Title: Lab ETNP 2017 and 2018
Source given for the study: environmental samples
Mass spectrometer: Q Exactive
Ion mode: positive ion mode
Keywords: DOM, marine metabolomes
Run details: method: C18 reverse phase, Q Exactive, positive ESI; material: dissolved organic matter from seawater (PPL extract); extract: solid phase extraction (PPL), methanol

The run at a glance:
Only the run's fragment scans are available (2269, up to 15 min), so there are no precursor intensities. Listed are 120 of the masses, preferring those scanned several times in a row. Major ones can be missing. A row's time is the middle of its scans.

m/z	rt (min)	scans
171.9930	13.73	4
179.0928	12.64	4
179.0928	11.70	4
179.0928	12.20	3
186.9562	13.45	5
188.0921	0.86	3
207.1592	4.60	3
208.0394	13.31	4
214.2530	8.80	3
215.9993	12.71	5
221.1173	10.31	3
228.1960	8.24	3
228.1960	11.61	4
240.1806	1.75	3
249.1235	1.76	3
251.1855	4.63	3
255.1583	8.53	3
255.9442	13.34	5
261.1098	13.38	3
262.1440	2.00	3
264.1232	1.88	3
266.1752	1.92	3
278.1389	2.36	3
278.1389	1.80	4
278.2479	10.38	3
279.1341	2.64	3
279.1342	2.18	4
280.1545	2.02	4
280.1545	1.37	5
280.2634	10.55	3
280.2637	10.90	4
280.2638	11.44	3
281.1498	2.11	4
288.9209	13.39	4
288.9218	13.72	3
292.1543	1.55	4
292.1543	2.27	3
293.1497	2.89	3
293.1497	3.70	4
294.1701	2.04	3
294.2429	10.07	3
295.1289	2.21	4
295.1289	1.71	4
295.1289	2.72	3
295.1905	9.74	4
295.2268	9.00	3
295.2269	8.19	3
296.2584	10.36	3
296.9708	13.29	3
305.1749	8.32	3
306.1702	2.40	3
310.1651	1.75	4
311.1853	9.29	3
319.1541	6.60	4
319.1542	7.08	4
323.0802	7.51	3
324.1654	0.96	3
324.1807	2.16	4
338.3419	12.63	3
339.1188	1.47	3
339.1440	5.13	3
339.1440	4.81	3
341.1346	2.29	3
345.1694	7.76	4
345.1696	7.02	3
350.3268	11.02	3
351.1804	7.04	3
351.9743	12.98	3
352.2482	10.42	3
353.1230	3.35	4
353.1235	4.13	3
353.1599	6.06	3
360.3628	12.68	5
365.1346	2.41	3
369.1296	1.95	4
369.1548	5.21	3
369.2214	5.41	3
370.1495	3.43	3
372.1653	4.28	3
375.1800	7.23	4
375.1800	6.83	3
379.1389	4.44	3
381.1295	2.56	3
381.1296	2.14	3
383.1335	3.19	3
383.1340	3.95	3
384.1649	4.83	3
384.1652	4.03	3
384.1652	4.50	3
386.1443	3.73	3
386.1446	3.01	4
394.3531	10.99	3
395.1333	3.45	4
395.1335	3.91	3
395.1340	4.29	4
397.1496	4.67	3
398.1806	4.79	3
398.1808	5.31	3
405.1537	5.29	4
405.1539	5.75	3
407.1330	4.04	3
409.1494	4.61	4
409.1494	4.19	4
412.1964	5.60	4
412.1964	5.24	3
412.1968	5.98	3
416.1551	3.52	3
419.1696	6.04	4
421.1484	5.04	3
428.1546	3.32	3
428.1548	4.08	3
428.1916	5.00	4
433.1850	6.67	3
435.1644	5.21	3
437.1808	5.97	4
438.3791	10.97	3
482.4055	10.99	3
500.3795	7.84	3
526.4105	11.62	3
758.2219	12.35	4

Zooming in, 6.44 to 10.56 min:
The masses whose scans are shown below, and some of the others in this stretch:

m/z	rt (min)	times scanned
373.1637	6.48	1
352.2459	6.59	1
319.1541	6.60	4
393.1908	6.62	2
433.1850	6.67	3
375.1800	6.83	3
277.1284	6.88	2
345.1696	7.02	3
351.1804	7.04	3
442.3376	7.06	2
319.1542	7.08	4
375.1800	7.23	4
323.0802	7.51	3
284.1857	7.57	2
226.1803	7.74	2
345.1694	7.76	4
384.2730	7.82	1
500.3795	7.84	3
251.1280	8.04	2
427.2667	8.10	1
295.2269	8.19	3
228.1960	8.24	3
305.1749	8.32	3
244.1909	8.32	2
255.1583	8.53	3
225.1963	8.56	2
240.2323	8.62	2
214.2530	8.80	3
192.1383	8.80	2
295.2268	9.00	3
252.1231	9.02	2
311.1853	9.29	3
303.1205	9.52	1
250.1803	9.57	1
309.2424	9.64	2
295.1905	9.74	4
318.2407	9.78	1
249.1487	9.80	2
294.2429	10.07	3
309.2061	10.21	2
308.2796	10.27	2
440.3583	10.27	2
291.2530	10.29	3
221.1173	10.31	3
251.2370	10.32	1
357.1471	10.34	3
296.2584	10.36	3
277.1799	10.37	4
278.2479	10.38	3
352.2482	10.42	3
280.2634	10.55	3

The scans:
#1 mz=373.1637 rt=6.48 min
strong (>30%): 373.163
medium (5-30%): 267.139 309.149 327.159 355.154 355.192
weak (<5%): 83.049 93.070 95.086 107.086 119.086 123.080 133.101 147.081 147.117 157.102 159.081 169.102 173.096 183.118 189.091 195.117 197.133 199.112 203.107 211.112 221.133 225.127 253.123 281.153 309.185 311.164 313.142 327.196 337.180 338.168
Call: Composition C21H25O6+; not identified further. Possibly formed in the source.
Peak formulas, by exact mass:
  83.049: C5H7O+
  93.070: C7H9+
  95.086: C7H11+
  107.086: C8H11+
  119.086: C9H11+
  123.080: C8H11O+
  133.101: C10H13+
  147.081: C10H11O+
  147.117: C11H15+
  157.102: C12H13+
  159.081: C11H11O+
  169.102: C13H13+
  173.096: C12H13O+
  183.118: C14H15+ loss of C7H10O6
  189.091: C12H13O2+ loss of C9H12O4
  195.117: C15H15+ loss of C6H10O6
  197.133: C15H17+ loss of C6H8O6
  199.112: C14H15O+ loss of C7H10O5
  203.107: C13H15O2+ loss of C8H10O4
  211.112: C15H15O+ loss of C6H10O5
  221.133: C17H17+ loss of C4H8O6
  225.127: C16H17O+ loss of C5H8O5
  253.123: C17H17O2+ loss of C4H8O4
  267.139: C18H19O2+ loss of C3H6O4
  281.153: C19H21O2+ loss of C2H4O4
  309.149: C20H21O3+ loss of CH2O2 + H2O
  311.164: C20H23O3+ loss of CH2O3
  327.159: C20H23O4+ loss of CH2O2
  355.154: C21H23O5+ loss of H2O
  373.163: precursor

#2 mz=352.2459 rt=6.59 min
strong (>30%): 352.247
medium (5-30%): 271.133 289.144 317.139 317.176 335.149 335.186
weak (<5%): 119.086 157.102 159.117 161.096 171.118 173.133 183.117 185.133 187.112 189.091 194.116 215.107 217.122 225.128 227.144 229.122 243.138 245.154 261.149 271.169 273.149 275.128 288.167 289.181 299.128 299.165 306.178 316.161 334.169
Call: Low-mass fragments fit 119.086 C9H11+. No confident formula. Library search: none.

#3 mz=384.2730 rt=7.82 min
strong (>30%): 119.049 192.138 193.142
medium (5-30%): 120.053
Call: Best ion formula, uncertain: C24H35N2O2+. What was isolated is the M+1 isotope of that ion.

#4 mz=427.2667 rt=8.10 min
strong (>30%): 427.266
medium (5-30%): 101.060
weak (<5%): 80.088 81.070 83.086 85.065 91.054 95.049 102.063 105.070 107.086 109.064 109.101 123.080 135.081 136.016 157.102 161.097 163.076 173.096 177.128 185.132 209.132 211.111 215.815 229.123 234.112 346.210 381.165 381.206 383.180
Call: C21H40NaO7+; most likely C21H40O7 as [M+Na]+. No structure assigned. Class: Fatty Acyls. Another ion of the same compound would help confirm this.
Peak formulas, by exact mass:
  81.070: C6H9+
  83.086: C6H11+
  85.065: C5H9O+
  91.054: C7H7+
  95.049: C6H7O+
  101.060: C5H9O2+
  105.070: C8H9+
  107.086: C8H11+
  109.064: C7H9O+
  109.101: C8H13+
  123.080: C8H11O+
  135.081: C9H11O+
  157.102: C12H13+
  161.097: C11H13O+
  163.076: C10H11O2+
  173.096: C12H13O+
  177.128: C12H17O+
  185.132: C14H17+
  209.132: C16H17+
  211.111: C15H15O+
  229.123: C15H17O2+
  427.266: precursor

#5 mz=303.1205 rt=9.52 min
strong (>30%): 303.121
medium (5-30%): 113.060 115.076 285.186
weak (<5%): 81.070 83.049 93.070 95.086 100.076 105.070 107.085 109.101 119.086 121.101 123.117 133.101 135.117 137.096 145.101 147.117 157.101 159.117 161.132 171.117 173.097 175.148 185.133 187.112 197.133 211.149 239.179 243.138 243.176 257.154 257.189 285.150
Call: C15H20NaO5+; most likely C15H20O5 as [M+Na]+. No structure assigned.
Peak formulas, by exact mass:
  81.070: C6H9+
  83.049: C5H7O+
  93.070: C7H9+
  95.086: C7H11+
  105.070: C8H9+ loss of C7H11NaO5
  107.085: C8H11+ loss of C7H9NaO5
  109.101: C8H13+ loss of C7H7NaO5
  113.060: C6H9O2+ loss of C9H11NaO3
  115.076: C6H11O2+ loss of C9H9NaO3
  119.086: C9H11+ loss of C6H9NaO5
  121.101: C9H13+ loss of C6H7NaO5
  123.117: C9H15+ loss of C6H5NaO5
  133.101: C10H13+ loss of C5H7NaO5
  135.117: C10H15+ loss of C5H5NaO5
  137.096: C9H13O+ loss of C6H7NaO4
  145.101: C11H13+ loss of C4H7NaO5
  147.117: C11H15+ loss of C4H5NaO5
  157.101: C12H13+ loss of C3H7NaO5
  159.117: C12H15+ loss of C3H5NaO5
  161.132: C12H17+ loss of C3H3NaO5
  171.117: C13H15+ loss of C2H5NaO5
  173.097: C12H13O+ loss of C3H7NaO4
  175.148: C13H19+ loss of C2HNaO5
  185.133: C14H17+ loss of CH3NaO5
  187.112: C13H15O+ loss of C2H5NaO4
  303.121: precursor

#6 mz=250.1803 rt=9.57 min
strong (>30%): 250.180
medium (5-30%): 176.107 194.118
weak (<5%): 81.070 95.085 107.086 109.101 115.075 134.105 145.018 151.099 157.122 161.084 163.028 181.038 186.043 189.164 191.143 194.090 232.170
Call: C15H24NO2+; most likely C15H23NO2 as [M+H]+. No structure assigned.
Peak formulas, by exact mass:
  95.085: C7H11+ loss of C8H13NO2
  115.075: C6H11O2+ loss of C9H13N
  151.099: C9H13NO+•
  157.122: C9H17O2+ loss of C6H7N
  176.107: C11H14NO+ loss of C4H10O
  194.118: C11H16NO2+ loss of C4H8
  232.170: C15H22NO+ loss of H2O
  250.180: precursor

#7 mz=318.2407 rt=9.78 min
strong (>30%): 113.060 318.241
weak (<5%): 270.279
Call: Composition C18H33NNaO2+; not identified further. Another ion of the same compound would help confirm this.
Peak formulas, by exact mass:
  113.060: C6H9O2+
  318.241: precursor

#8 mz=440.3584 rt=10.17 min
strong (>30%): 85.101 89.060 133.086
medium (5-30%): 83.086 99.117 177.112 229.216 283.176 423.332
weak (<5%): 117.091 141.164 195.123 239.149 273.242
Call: C22H50NO7+; most likely C22H46O7 as [M+NH4]+. No structure assigned.
Chance of each structure for C22H46O7 [M+NH4]+:
  CCCCCCCCCCOCCOCCOCCOCCOCCOCCO 0.45
  CC(C)CCCCCCCOCCOCCOCCOCCOCCOCCO 0.06
  none of these 0.49
Peak formulas, by exact mass:
  83.086: C6H11+
  85.101: C6H13+
  89.060: C4H9O2+
  99.117: C7H15+
  117.091: C6H13O2+
  133.086: C6H13O3+
  141.164: C10H21+
  177.112: C8H17O4+
  229.216: C14H29O2+
  283.176: C12H27O7+ loss of C10H23N
  423.332: C22H47O7+ loss of NH3

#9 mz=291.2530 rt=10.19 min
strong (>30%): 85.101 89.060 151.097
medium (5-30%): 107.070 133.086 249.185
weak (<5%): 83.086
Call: Composition C16H35O4+; not identified further. Class: Organooxygen compounds.
Peak formulas, by exact mass:
  85.101: C6H13+
  107.070: C4H11O3+ loss of C12H24O
  151.097: C6H15O4+ loss of C10H20

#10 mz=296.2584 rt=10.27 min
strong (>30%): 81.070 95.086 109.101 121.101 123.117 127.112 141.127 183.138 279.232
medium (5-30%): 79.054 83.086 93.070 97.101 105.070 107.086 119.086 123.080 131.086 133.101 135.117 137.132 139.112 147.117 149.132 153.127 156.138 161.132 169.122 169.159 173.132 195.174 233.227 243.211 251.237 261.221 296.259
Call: Composition C18H34NO2+; not identified further.
Peak formulas, by exact mass:
  79.054: C6H7+
  81.070: C6H9+
  83.086: C6H11+
  93.070: C7H9+
  95.086: C7H11+
  97.101: C7H13+ loss of C11H21NO2
  105.070: C8H9+
  107.086: C8H11+ loss of C10H23NO2
  109.101: C8H13+ loss of C10H21NO2
  119.086: C9H11+
  121.101: C9H13+ loss of C9H21NO2
  123.080: C8H11O+ loss of C10H23NO
  123.117: C9H15+ loss of C9H19NO2
  127.112: C8H15O+ loss of C10H19NO
  131.086: C10H11+
  133.101: C10H13+
  135.117: C10H15+ loss of C8H19NO2
  137.132: C10H17+ loss of C8H17NO2
  139.112: C9H15O+ loss of C9H19NO
  141.127: C9H17O+ loss of C9H17NO
  147.117: C11H15+
  149.132: C11H17+ loss of C7H17NO2
  153.127: C10H17O+ loss of C8H17NO
  156.138: C9H18NO+ loss of C9H16O
  161.132: C12H17+
  169.122: C10H17O2+ loss of C8H17N
  169.159: C11H21O+ loss of C7H13NO
  183.138: C11H19O2+ loss of C7H15N
  195.174: C13H23O+ loss of C5H11NO
  233.227: C17H29+ loss of CH5NO2
  243.211: C18H27+ loss of 2 H2O + NH3
  251.237: C17H31O+ loss of CH3NO
  261.221: C18H29O+ loss of H2O + NH3
  279.232: C18H31O2+ loss of NH3
  296.259: precursor

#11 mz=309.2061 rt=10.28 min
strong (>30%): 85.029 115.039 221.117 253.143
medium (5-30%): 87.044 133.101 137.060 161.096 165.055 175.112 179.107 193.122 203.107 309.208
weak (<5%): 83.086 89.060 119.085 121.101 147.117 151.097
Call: C18H29O4+; most likely C18H28O4 as [M+H]+. No structure assigned.
Peak formulas, by exact mass:
  85.029: C4H5O2+
  87.044: C4H7O2+
  115.039: C5H7O3+ loss of C13H22O
  133.101: C10H13+ loss of C8H16O4
  137.060: C8H9O2+ loss of C10H20O2
  161.096: C11H13O+ loss of C7H16O3
  165.055: C9H9O3+ loss of C9H20O
  175.112: C12H15O+ loss of C6H14O3
  179.107: C11H15O2+ loss of C7H14O2
  193.122: C12H17O2+ loss of C6H12O2
  221.117: C13H17O3+ loss of C5H12O
  253.143: C14H21O4+ loss of C4H8
  309.208: precursor

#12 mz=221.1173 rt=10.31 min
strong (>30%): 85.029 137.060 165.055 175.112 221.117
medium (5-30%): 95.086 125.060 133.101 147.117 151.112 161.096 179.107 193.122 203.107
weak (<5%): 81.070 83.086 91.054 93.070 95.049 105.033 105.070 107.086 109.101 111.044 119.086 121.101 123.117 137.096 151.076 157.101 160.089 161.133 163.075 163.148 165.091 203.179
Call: Composition C13H17O3+; not identified further.
Peak formulas, by exact mass:
  81.070: C6H9+ loss of C7H8O3
  83.086: C6H11+ loss of C7H6O3
  85.029: C4H5O2+ loss of C9H12O
  91.054: C7H7+ loss of C6H10O3
  95.049: C6H7O+ loss of C7H10O2
  95.086: C7H11+ loss of C6H6O3
  105.070: C8H9+ loss of C5H8O3
  107.086: C8H11+ loss of C5H6O3
  109.101: C8H13+ loss of C5H4O3
  111.044: C6H7O2+ loss of C7H10O
  119.086: C9H11+ loss of C4H6O3
  121.101: C9H13+ loss of C4H4O3
  123.117: C9H15+ loss of C4H2O3
  125.060: C7H9O2+ loss of C6H8O
  133.101: C10H13+ loss of C3H4O3
  137.060: C8H9O2+ loss of C5H8O
  147.117: C11H15+ loss of C2H2O3
  151.076: C9H11O2+ loss of C4H6O
  151.112: C10H15O+ loss of C3H2O2
  157.101: C12H13+ loss of CH2O2 + H2O
  161.096: C11H13O+ loss of C2H4O2
  163.075: C10H11O2+ loss of C3H6O
  165.055: C9H9O3+ loss of C4H8
  165.091: C10H13O2+ loss of C3H4O
  175.112: C12H15O+ loss of CH2O2
  179.107: C11H15O2+ loss of C2H2O
  193.122: C12H17O2+ loss of CO
  203.107: C13H15O2+ loss of H2O
  221.117: precursor

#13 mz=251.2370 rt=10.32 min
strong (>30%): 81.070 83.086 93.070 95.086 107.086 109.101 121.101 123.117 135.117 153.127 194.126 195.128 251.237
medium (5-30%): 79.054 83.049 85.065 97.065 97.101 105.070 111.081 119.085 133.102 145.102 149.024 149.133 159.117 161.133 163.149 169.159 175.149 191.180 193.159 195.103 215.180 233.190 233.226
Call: Composition C17H31O+; not identified further.
Peak formulas, by exact mass:
  79.054: C6H7+ loss of C11H24O
  81.070: C6H9+ loss of C11H22O
  83.049: C5H7O+ loss of C12H24
  83.086: C6H11+ loss of C11H20O
  85.065: C5H9O+ loss of C12H22
  93.070: C7H9+ loss of C10H22O
  95.086: C7H11+ loss of C10H20O
  97.065: C6H9O+ loss of C11H22
  97.101: C7H13+ loss of C10H18O
  105.070: C8H9+
  107.086: C8H11+ loss of C9H20O
  109.101: C8H13+ loss of C9H18O
  111.081: C7H11O+ loss of C10H20
  119.085: C9H11+
  121.101: C9H13+ loss of C8H18O
  123.117: C9H15+ loss of C8H16O
  133.102: C10H13+
  135.117: C10H15+ loss of C7H16O
  149.133: C11H17+ loss of C6H14O
  153.127: C10H17O+ loss of C7H14
  163.149: C12H19+ loss of C5H12O
  169.159: C11H21O+ loss of C6H10
  191.180: C14H23+ loss of C3H8O
  193.159: C13H21O+ loss of C4H10
  233.226: C17H29+ loss of H2O
  251.237: precursor

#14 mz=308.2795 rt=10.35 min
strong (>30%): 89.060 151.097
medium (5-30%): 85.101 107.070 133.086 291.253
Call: [M+NH4]+ of C16H34O4; a weak lead is 2-[2-(2-decoxyethoxy)ethoxy]ethanol, CCCCCCCCCCOCCOCCOCCO or something close to it.
Peak formulas, by exact mass:
  85.101: C6H13+
  107.070: C4H11O3+
  151.097: C6H15O4+ loss of C10H23N
  291.253: C16H35O4+ loss of NH3

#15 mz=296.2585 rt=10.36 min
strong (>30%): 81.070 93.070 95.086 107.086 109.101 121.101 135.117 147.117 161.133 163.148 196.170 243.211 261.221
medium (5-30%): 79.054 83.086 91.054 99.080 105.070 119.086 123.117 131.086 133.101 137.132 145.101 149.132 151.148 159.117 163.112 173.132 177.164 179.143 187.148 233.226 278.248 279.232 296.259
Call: Composition C18H34NO2+; not identified further.
Peak formulas, by exact mass:
  79.054: C6H7+
  81.070: C6H9+
  83.086: C6H11+
  91.054: C7H7+
  93.070: C7H9+
  95.086: C7H11+
  99.080: C6H11O+ loss of C12H23NO
  105.070: C8H9+
  107.086: C8H11+ loss of C10H23NO2
  109.101: C8H13+ loss of C10H21NO2
  119.086: C9H11+
  121.101: C9H13+ loss of C9H21NO2
  123.117: C9H15+ loss of C9H19NO2
  131.086: C10H11+
  133.101: C10H13+
  135.117: C10H15+ loss of C8H19NO2
  137.132: C10H17+ loss of C8H17NO2
  145.101: C11H13+
  147.117: C11H15+
  149.132: C11H17+ loss of C7H17NO2
  151.148: C11H19+ loss of C7H15NO2
  159.117: C12H15+
  161.133: C12H17+
  163.148: C12H19+ loss of C6H15NO2
  177.164: C13H21+ loss of C5H13NO2
  179.143: C12H19O+ loss of C6H15NO
  196.170: C12H22NO+ loss of C6H12O
  233.226: C17H29+ loss of CH5NO2
  243.211: C18H27+ loss of 2 H2O + NH3
  261.221: C18H29O+ loss of H2O + NH3
  278.248: C18H32NO+ loss of H2O
  279.232: C18H31O2+ loss of NH3
  296.259: precursor

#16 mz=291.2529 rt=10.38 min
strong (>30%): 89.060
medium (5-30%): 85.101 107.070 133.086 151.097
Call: Comes out with scan 14, and the two masses fit one molecule, C16H34O4, as [M+NH4]+ there and [M+H]+ here. That would make the ion C16H35O4+.
Peak formulas, by exact mass:
  85.101: C6H13+
  107.070: C4H11O3+ loss of C12H24O
  151.097: C6H15O4+ loss of C10H20

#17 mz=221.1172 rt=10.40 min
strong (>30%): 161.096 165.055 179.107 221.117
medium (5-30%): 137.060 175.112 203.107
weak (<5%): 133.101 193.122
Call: Composition C13H17O3+; not identified further.
Peak formulas, by exact mass:
  137.060: C8H9O2+ loss of C5H8O
  161.096: C11H13O+ loss of C2H4O2
  165.055: C9H9O3+ loss of C4H8
  175.112: C12H15O+ loss of CH2O2
  179.107: C11H15O2+ loss of C2H2O
  193.122: C12H17O2+ loss of CO
  203.107: C13H15O2+ loss of H2O
  221.117: precursor

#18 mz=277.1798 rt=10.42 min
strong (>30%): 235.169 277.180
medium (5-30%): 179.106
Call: Composition C17H25O3+; not identified further.
Peak formulas, by exact mass:
  179.106: C11H15O2+ loss of C6H10O
  235.169: C15H23O2+ loss of C2H2O
  277.180: precursor

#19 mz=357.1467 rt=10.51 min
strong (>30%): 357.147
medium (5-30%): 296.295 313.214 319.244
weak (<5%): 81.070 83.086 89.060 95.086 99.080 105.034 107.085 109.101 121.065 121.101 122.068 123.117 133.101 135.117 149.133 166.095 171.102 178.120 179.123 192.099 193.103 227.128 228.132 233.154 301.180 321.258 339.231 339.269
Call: Low-mass fragments fit 171.102 C9H15O3+, 121.101 C9H13+, 109.101 C8H13+, 107.085 C8H11+, 95.086 C7H11+, 81.070 C6H9+. No confident formula. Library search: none.

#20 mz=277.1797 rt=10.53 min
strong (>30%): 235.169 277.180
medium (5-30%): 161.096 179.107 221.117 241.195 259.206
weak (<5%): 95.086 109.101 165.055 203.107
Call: Composition C17H25O3+; not identified further.
Chance of each structure for C17H24O3 [M+H]+:
  CC(=O)OC=C1C=C(C(C)(C)C)C(=O)C(C(C)(C)C)=C1 0.26
  (3,6-ditert-butyl-2-formylphenyl) acetate, CC(=O)Oc1c(C(C)(C)C)ccc(C(C)(C)C)c1C=O 0.03
  none of these 0.71
Peak formulas, by exact mass:
  161.096: C11H13O+ loss of C6H12O2
  179.107: C11H15O2+ loss of C6H10O
  221.117: C13H17O3+ loss of C4H8
  235.169: C15H23O2+ loss of C2H2O
  277.180: precursor

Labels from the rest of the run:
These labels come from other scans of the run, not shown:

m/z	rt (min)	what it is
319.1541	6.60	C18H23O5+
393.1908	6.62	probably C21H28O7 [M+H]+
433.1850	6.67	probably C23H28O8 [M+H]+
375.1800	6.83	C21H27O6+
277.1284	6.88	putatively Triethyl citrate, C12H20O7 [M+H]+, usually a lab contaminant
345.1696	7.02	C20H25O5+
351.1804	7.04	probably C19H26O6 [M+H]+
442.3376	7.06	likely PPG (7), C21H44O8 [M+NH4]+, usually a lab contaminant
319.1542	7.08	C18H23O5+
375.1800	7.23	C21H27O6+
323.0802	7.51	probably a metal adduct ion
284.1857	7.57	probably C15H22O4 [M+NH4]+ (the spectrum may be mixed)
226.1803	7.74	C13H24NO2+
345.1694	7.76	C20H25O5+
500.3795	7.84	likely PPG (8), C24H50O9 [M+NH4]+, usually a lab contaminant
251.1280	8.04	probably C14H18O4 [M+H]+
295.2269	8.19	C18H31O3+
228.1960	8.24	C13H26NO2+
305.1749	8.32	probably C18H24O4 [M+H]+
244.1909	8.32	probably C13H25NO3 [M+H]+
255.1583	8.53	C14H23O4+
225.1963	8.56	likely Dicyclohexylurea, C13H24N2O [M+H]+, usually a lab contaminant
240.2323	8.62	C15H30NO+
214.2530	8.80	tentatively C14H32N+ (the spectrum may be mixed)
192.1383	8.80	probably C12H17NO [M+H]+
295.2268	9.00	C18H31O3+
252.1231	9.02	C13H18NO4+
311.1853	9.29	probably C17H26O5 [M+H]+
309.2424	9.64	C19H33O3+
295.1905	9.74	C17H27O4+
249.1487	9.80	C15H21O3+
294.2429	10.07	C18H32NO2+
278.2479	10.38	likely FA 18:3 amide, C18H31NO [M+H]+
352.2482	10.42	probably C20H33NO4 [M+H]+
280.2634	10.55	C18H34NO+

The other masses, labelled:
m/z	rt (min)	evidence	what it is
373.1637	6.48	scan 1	probably C21H25O6+
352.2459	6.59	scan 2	not assigned
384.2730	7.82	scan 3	perhaps an isotope peak of C24H35N2O2+
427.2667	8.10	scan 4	probably C21H40O7 [M+Na]+
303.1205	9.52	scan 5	probably C15H20O5 [M+Na]+
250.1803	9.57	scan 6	probably C15H23NO2 [M+H]+
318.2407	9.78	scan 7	probably C18H33NNaO2+
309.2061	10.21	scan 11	probably C18H28O4 [M+H]+
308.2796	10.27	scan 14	tentatively 2-[2-(2-decoxyethoxy)ethoxy]ethanol or an isomer, C16H34O4 [M+NH4]+, usually a lab contaminant
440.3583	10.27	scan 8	probably C22H46O7 [M+NH4]+, in a PEG-type series, so probably a contaminant
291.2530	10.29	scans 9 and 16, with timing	probably [M+H]+ of the molecule that gives 308.2796 (tentatively 2-[2-(2-decoxyethoxy)ethoxy]ethanol or an isomer), usually a lab contaminant
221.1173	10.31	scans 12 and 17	C13H17O3+
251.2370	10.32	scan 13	C17H31O+
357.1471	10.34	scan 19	not assigned
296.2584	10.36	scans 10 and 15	C18H34NO2+
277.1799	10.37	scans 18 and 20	C17H25O3+

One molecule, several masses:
- At 10.27 min, 2 masses probably come from one molecule, tentatively 2-[2-(2-decoxyethoxy)ethoxy]ethanol or an isomer (C16H34O4), usually a lab contaminant: 308.2796 [M+NH4]+ and 291.2530 [M+H]+.